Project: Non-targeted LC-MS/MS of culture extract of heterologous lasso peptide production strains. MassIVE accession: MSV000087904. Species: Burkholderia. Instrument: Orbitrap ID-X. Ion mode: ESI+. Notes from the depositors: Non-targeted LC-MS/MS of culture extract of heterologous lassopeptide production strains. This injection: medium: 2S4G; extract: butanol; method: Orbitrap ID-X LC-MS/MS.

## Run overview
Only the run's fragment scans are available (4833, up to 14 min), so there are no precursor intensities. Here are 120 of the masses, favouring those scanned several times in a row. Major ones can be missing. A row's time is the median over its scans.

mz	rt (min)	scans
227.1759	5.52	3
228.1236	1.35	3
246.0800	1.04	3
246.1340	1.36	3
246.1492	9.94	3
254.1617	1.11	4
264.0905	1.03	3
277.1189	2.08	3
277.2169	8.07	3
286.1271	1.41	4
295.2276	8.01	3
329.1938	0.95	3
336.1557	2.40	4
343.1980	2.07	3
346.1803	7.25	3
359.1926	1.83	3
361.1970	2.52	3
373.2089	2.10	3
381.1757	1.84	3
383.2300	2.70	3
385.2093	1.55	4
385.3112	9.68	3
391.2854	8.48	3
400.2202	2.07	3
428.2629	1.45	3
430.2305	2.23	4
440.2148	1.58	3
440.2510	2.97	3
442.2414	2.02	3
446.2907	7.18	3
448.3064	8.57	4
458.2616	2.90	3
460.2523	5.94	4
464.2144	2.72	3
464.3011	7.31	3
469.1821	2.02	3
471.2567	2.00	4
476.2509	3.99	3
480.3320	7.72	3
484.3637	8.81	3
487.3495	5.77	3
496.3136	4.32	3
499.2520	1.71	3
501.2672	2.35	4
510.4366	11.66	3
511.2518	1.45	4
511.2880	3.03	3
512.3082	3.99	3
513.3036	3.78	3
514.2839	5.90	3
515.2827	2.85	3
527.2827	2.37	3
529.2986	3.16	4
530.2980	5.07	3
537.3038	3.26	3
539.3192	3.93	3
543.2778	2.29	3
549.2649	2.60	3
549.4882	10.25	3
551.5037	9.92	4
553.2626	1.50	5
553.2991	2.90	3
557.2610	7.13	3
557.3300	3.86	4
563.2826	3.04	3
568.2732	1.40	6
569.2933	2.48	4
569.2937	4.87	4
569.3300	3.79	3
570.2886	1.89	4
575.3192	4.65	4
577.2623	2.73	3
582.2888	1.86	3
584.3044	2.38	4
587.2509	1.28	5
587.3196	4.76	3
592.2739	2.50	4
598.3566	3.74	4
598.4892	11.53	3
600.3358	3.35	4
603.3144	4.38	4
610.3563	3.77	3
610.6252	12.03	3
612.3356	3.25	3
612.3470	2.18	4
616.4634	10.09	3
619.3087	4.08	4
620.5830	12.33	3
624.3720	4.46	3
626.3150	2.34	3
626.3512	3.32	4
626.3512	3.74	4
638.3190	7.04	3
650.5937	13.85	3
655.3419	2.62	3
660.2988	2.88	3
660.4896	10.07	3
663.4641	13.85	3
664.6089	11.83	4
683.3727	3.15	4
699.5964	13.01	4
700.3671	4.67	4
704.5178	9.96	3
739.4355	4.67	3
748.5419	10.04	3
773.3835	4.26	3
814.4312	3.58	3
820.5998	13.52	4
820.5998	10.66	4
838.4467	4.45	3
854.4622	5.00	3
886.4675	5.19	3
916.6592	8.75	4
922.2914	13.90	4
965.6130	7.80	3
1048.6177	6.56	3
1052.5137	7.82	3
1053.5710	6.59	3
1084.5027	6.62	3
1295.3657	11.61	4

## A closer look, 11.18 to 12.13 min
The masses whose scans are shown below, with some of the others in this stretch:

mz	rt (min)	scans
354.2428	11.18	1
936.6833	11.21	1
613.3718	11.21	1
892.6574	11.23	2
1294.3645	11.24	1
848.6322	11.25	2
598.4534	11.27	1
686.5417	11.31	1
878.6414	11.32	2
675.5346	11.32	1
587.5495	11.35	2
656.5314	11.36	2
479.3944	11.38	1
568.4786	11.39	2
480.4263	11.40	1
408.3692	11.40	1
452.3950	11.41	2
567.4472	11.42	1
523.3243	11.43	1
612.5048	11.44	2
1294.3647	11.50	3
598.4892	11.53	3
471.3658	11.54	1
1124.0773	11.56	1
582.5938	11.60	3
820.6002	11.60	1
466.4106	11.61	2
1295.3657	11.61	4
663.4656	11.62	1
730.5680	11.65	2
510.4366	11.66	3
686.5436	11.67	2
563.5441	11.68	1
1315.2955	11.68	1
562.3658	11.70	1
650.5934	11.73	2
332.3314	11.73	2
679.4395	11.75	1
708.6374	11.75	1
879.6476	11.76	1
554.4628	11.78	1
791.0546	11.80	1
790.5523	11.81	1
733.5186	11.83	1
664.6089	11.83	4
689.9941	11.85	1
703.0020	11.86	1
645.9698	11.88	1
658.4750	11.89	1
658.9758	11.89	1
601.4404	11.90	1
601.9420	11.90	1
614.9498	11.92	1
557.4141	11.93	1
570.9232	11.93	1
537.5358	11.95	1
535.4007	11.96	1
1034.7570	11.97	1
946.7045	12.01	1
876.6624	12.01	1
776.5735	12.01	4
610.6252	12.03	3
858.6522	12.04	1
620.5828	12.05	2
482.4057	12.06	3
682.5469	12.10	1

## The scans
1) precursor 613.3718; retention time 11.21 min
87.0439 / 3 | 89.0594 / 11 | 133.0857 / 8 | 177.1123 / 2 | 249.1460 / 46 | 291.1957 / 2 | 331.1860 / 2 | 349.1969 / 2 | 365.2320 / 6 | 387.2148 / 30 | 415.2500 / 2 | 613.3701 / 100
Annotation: Best ion formula, uncertain: C34H54NaO8+.
Peak formulas, by exact mass:
- 87.0439: C4H7O2+
- 249.1460: C13H22NaO3+
- 291.1957: C18H27O3+
- 365.2320: C21H33O5+
- 387.2148: C21H32NaO5+
- 613.3701: precursor

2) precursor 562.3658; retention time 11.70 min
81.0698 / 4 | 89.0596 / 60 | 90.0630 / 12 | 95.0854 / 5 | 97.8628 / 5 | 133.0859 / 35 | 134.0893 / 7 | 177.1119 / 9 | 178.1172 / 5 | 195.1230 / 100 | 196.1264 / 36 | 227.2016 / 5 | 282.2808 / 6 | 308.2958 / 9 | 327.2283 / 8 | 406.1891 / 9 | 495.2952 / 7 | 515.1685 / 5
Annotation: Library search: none. Formula: undetermined. Low-mass fragments fit 133.0859 C6H13O3+, 95.0854 C7H11+, 89.0596 C4H9O2+.

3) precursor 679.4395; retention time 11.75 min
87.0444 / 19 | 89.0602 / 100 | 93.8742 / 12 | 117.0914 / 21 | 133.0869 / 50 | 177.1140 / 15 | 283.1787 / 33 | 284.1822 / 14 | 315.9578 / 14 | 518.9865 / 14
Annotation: Best ion formula, uncertain: C33H68KO11+. Another ion of the same compound would help confirm this.
Peak formulas, by exact mass:
- 87.0444: C4H7O2+
- 89.0602: C4H9O2+
- 117.0914: C6H13O2+
- 133.0869: C6H13O3+

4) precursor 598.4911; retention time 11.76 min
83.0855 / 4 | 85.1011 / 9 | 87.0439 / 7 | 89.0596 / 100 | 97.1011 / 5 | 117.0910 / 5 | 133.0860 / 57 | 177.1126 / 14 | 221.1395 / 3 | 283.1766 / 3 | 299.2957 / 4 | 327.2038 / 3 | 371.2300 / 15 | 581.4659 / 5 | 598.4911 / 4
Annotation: [M+NH4]+ of C31H64O9; a weak lead is CCCCCCCCCCCCCCCOCCOCCOCCOCCOCCOCCOCCOCCO or something close to it. Likely class: Organooxygen compounds.
Peak formulas, by exact mass:
- 85.1011: C6H13+
- 87.0439: C4H7O2+
- 97.1011: C7H13+
- 117.0910: C6H13O2+
- 299.2957: C19H39O2+
- 598.4911: precursor

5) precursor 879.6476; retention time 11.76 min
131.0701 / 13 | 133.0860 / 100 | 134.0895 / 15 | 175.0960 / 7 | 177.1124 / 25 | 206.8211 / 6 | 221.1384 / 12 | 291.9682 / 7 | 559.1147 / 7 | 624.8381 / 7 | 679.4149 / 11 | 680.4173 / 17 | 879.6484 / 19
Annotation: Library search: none. Formula: undetermined. Low-mass fragments fit 133.0860 C6H13O3+, 131.0701 C6H11O3+.

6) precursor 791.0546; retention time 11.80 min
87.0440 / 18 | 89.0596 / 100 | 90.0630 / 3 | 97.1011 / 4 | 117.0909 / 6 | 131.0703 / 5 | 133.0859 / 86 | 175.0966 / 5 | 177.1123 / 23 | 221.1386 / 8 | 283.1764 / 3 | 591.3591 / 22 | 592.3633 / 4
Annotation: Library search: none. Formula: undetermined. Low-mass fragments fit 133.0859 C6H13O3+, 131.0703 C6H11O3+, 117.0909 C6H13O2+, 89.0596 C4H9O2+, 87.0440 C4H7O2+.

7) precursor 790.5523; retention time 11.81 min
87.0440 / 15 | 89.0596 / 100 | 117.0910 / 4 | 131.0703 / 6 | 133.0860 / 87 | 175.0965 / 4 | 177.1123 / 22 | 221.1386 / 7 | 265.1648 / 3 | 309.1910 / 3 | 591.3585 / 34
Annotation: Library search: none. Formula: undetermined. Low-mass fragments fit 133.0860 C6H13O3+, 131.0703 C6H11O3+, 89.0596 C4H9O2+, 87.0440 C4H7O2+.

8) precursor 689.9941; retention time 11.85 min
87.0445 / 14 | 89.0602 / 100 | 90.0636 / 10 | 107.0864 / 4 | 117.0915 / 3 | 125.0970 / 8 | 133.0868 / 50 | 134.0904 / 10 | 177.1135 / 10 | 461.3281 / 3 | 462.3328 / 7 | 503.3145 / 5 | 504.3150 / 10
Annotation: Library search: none. Formula: undetermined. Low-mass fragments fit 89.0602 C4H9O2+, 87.0445 C4H7O2+.

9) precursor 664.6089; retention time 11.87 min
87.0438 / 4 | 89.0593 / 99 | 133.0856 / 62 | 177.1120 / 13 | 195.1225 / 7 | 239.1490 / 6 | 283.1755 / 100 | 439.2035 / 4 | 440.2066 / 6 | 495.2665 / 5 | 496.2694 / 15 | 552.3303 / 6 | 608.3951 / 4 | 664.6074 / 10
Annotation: Best ion formula, uncertain: C38H82NO7+.
Ranked candidates for C38H78O7 [M+NH4]+:
- CCCCCCCCCCCCCOCCOCCOCCOCCOCCOCCOCCCCCCCCCCCCC: 0.13
- CCCCCCCCCCCCCCCCCCCCCCCCCCOCCOCCOCCOCCOCCOCCO (in silico): 0.06
- something else: 0.81
Peak formulas, by exact mass:
- 195.1225: C8H19O5+
- 239.1490: C10H23O6+
- 283.1755: C12H27O7+
- 664.6074: precursor

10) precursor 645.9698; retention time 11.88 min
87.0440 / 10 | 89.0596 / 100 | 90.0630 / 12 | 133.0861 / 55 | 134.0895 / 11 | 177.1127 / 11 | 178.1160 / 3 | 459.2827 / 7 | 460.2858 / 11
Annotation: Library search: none. Candidate ion formulas, none certain: C14H18NO24P2+ 0.09. Low-mass fragments fit 133.0861 C6H13O3+, 89.0596 C4H9O2+, 87.0440 C4H7O2+.

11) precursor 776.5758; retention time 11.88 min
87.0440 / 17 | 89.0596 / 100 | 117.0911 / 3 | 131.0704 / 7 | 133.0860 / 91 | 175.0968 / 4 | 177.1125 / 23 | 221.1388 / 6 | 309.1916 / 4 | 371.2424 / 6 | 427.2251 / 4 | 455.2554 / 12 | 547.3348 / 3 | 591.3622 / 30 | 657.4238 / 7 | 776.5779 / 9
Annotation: Best ion formula, uncertain: C38H82NO14+. Likely class: Organooxygen compounds.
Ranked candidates for C38H78O14 [M+NH4]+:
- CCCCCCCCCCCCOCCOCCOCCOCCOCCOCCOCCOCCOCCOCCOCCOCCOCCO: 0.42
- something else: 0.58
Peak formulas, by exact mass:
- 87.0440: C4H7O2+
- 89.0596: C4H9O2+
- 131.0704: C6H11O3+
- 133.0860: C6H13O3+
- 177.1125: C8H17O4+
- 221.1388: C10H21O5+
- 309.1916: C14H29O7+
- 371.2424: C20H35O6+
- 776.5779: precursor

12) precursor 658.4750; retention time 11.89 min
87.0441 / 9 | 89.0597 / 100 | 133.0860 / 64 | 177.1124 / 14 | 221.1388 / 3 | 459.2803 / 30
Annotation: Best ion formula, uncertain: C32H68NO12+. The call may need more than this one scan.
Peak formulas, by exact mass:
- 87.0441: C4H7O2+
- 89.0597: C4H9O2+
- 133.0860: C6H13O3+
- 177.1124: C8H17O4+
- 459.2803: C20H43O11+ (C12H25NO lost)

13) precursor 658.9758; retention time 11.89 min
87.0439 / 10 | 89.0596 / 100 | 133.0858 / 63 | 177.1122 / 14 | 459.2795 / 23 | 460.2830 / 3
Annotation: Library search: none. Formula: undetermined. Low-mass fragments fit 133.0858 C6H13O3+, 89.0596 C4H9O2+, 87.0439 C4H7O2+.

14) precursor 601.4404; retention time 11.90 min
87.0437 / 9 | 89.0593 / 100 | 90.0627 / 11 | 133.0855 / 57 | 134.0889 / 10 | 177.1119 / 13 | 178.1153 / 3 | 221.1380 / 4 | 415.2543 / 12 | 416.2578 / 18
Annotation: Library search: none. Formula: undetermined. Low-mass fragments fit 89.0593 C4H9O2+, 87.0437 C4H7O2+.

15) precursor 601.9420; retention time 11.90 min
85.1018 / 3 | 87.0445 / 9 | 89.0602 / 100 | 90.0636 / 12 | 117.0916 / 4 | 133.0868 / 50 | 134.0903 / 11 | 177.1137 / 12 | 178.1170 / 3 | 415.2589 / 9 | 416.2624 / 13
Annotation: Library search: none. Formula: undetermined. Low-mass fragments fit 89.0602 C4H9O2+, 87.0445 C4H7O2+.

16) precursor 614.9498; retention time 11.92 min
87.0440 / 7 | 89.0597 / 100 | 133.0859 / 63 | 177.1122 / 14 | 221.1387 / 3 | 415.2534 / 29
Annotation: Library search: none. Formula: undetermined. Low-mass fragments fit 133.0859 C6H13O3+, 89.0597 C4H9O2+, 87.0440 C4H7O2+.

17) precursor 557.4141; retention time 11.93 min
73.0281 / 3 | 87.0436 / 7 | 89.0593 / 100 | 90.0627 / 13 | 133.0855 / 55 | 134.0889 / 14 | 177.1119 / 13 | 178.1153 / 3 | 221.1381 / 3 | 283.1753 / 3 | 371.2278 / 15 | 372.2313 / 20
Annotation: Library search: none. Formula: undetermined. Low-mass fragments fit 89.0593 C4H9O2+, 87.0436 C4H7O2+.

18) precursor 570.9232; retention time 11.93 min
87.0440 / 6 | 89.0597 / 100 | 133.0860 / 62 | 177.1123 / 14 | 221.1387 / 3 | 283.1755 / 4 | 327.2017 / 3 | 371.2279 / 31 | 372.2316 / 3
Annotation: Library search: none. Formula: undetermined. Low-mass fragments fit 133.0860 C6H13O3+, 89.0597 C4H9O2+, 87.0440 C4H7O2+.

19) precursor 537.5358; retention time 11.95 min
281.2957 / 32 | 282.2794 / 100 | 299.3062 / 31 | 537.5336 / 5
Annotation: [M+H]+ of C34H68N2O2; probably N-[2-(hexadecanoylamino)ethyl]hexadecanamide, CCCCCCCCCCCCCCCC(=O)NCCNC(=O)CCCCCCCCCCCCCCC or a near isomer. Likely class: Fatty Acyls.
Peak formulas, by exact mass:
- 281.2957: C18H37N2+
- 282.2794: C18H36NO+
- 299.3062: C18H39N2O+
- 537.5336: precursor

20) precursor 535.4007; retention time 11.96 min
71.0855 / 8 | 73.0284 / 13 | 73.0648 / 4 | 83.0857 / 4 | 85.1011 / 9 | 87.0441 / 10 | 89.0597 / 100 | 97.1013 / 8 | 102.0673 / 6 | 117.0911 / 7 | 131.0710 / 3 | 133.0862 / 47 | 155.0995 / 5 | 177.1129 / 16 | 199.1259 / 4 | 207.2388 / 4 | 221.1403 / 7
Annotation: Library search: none. Formula: undetermined. Low-mass fragments fit 133.0862 C6H13O3+, 117.0911 C6H13O2+, 97.1013 C7H13+, 89.0597 C4H9O2+, 87.0441 C4H7O2+, 85.1011 C6H13+, 73.0284 C3H5O2+, 71.0855 C5H11+.

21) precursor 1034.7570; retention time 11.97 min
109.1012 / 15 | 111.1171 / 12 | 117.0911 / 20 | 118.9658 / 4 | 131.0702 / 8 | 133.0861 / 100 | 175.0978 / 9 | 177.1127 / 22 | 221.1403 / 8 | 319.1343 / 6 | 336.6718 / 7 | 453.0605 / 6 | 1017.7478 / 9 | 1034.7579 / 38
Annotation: Best ion formula, uncertain: C52H108NO18+. Another ion of the same compound would help confirm this.
Peak formulas, by exact mass:
- 109.1012: C8H13+
- 111.1171: C8H15+
- 117.0911: C6H13O2+
- 131.0702: C6H11O3+
- 133.0861: C6H13O3+
- 177.1127: C8H17O4+
- 319.1343: C21H19O3+
- 1034.7579: precursor

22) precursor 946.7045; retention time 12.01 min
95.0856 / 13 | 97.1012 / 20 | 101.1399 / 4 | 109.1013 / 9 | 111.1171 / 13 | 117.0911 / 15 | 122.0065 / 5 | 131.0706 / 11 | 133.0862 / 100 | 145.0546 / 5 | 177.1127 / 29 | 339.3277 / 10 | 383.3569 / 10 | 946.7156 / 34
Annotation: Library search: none. Formula: undetermined. Low-mass fragments fit 133.0862 C6H13O3+, 131.0706 C6H11O3+, 117.0911 C6H13O2+, 111.1171 C8H15+, 109.1013 C8H13+, 97.1012 C7H13+, 95.0856 C7H11+.

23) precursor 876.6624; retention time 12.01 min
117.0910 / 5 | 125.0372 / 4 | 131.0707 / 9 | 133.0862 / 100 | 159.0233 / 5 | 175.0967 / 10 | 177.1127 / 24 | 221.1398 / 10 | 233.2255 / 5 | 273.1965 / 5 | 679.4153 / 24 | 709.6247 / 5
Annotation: Ion C44H94NO15+, likely [M+NH4]+ of C44H90O15; structure open. Likely class: Organooxygen compounds.
Ranked candidates for C44H90O15 [M+NH4]+:
- CCCCCCCCCCCCCCCCOCCOCCOCCOCCOCCOCCOCCOCCOCCOCCOCCOCCOCCOCCO: 0.48
- something else: 0.52
Peak formulas, by exact mass:
- 117.0910: C6H13O2+
- 131.0707: C6H11O3+
- 133.0862: C6H13O3+
- 175.0967: C8H15O4+
- 177.1127: C8H17O4+

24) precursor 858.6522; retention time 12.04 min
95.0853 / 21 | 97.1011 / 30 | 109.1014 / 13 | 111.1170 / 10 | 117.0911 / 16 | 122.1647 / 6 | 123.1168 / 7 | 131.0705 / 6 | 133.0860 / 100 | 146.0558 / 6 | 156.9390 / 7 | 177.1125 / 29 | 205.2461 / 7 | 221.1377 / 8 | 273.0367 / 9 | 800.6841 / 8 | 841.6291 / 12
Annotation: Best ion formula, uncertain: C44H92NO14+. Another ion of the same compound would help confirm this.
Peak formulas, by exact mass:
- 95.0853: C7H11+
- 97.1011: C7H13+
- 109.1014: C8H13+
- 111.1170: C8H15+
- 117.0911: C6H13O2+
- 123.1168: C9H15+
- 131.0705: C6H11O3+
- 133.0860: C6H13O3+
- 177.1125: C8H17O4+
- 221.1377: C10H21O5+

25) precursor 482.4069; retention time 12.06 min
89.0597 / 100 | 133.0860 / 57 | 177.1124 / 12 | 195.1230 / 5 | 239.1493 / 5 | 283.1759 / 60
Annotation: Ion C25H56NO7+, likely [M+NH4]+ of C25H52O7; structure open. Likely class: Organooxygen compounds.
Ranked candidates for C25H52O7 [M+NH4]+:
- CCCCCCCCCCCCCOCCOCCOCCOCCOCCOCCO: 0.27
- CCCCCCCCCCCC(C)OCCOCCOCCOCCOCCOCCO (in silico): 0.08
- something else: 0.65
Peak formulas, by exact mass:
- 195.1230: C8H19O5+
- 239.1493: C10H23O6+
- 283.1759: C12H27O7+ (C13H29N lost)

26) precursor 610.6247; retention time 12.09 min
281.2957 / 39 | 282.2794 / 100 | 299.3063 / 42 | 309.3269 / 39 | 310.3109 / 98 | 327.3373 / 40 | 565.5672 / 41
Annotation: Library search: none. Candidate ion formulas, none certain: C38H80N3O2+ 0.80. If right, neutral C38H79N3O2, [M+H]+. If C38H80N3O2+: fragment formulas: 565.5672 C36H73N2O2+, 327.3373 C20H43N2O+, 310.3109 C20H40NO+, 309.3269 C20H41N2+, 299.3063 C18H39N2O+, 282.2794 C18H36NO+, 281.2957 C18H37N2+. Precursor loses C2H7N to 565.5672.

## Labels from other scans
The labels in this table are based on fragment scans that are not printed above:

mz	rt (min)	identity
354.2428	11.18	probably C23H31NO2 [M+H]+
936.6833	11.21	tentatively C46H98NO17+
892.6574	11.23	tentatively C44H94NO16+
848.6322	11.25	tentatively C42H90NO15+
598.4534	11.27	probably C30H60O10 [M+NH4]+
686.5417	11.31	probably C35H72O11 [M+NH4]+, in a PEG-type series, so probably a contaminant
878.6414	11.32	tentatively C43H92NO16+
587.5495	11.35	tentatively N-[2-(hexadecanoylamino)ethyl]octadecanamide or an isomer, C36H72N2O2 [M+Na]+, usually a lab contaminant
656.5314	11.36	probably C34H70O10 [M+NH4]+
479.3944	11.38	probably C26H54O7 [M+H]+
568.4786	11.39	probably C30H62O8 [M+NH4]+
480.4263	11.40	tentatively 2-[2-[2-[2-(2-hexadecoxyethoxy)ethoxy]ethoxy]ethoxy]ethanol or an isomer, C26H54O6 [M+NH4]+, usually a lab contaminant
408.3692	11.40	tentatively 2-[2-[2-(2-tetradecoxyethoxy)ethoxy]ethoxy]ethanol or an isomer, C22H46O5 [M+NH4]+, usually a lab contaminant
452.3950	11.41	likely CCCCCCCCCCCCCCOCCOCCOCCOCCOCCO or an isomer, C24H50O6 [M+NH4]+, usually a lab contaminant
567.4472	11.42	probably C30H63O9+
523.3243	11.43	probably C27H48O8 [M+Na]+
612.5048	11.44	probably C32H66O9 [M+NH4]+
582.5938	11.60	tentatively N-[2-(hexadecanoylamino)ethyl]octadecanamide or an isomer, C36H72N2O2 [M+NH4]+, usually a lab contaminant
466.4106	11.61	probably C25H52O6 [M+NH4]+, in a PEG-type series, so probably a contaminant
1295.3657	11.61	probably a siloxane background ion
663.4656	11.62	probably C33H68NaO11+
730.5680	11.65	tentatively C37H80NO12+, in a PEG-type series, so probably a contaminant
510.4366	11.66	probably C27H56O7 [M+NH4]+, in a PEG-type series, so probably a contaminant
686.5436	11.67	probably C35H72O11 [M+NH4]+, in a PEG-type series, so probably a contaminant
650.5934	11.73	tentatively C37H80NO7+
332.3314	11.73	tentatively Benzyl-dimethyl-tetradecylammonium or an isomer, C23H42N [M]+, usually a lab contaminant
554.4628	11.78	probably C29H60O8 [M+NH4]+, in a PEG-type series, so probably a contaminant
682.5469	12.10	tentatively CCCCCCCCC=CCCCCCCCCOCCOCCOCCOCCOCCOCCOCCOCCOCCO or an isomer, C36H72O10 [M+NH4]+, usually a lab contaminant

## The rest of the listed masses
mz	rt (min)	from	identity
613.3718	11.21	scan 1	tentatively C34H54NaO8+
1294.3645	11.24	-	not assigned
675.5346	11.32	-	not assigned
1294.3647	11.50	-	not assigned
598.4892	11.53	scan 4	tentatively CCCCCCCCCCCCCCCOCCOCCOCCOCCOCCOCCOCCOCCO or an isomer, C31H64O9 [M+NH4]+, usually a lab contaminant
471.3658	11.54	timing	probably [M+Na]+ of the molecule that gives 466.4106 (C25H52O6), in a PEG-type series, so probably a contaminant
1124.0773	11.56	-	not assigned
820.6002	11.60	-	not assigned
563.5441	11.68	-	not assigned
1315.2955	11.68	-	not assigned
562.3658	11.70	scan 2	not assigned
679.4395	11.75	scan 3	tentatively C33H68KO11+
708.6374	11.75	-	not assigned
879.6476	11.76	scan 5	not assigned
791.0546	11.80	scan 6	not assigned
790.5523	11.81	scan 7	not assigned
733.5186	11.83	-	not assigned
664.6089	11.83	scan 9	tentatively C38H82NO7+
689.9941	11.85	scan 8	not assigned
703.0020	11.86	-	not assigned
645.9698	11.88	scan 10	not assigned
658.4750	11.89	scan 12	tentatively C32H68NO12+
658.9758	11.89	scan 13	not assigned
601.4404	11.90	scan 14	not assigned
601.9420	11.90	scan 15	not assigned
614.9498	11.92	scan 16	not assigned
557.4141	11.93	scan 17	not assigned
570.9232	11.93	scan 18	not assigned
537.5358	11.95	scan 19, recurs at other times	likely N-[2-(hexadecanoylamino)ethyl]hexadecanamide or an isomer, C34H68N2O2 [M+H]+, usually a lab contaminant (perhaps background, or a peak's tail)
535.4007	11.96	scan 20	not assigned
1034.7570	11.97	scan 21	tentatively C52H108NO18+
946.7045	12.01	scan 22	not assigned
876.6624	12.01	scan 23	probably C44H90O15 [M+NH4]+
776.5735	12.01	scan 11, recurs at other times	tentatively C38H82NO14+ (perhaps background, or a peak's tail)
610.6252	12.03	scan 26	not assigned
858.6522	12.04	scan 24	tentatively C44H92NO14+
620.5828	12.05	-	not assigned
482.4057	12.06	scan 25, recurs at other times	probably C25H52O7 [M+NH4]+ (perhaps background, or a peak's tail)

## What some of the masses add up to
- At 11.61 min, 2 masses probably come from one molecule, C25H52O6, in a PEG-type series, so probably a contaminant: 466.4106 [M+NH4]+ and 471.3658 [M+Na]+.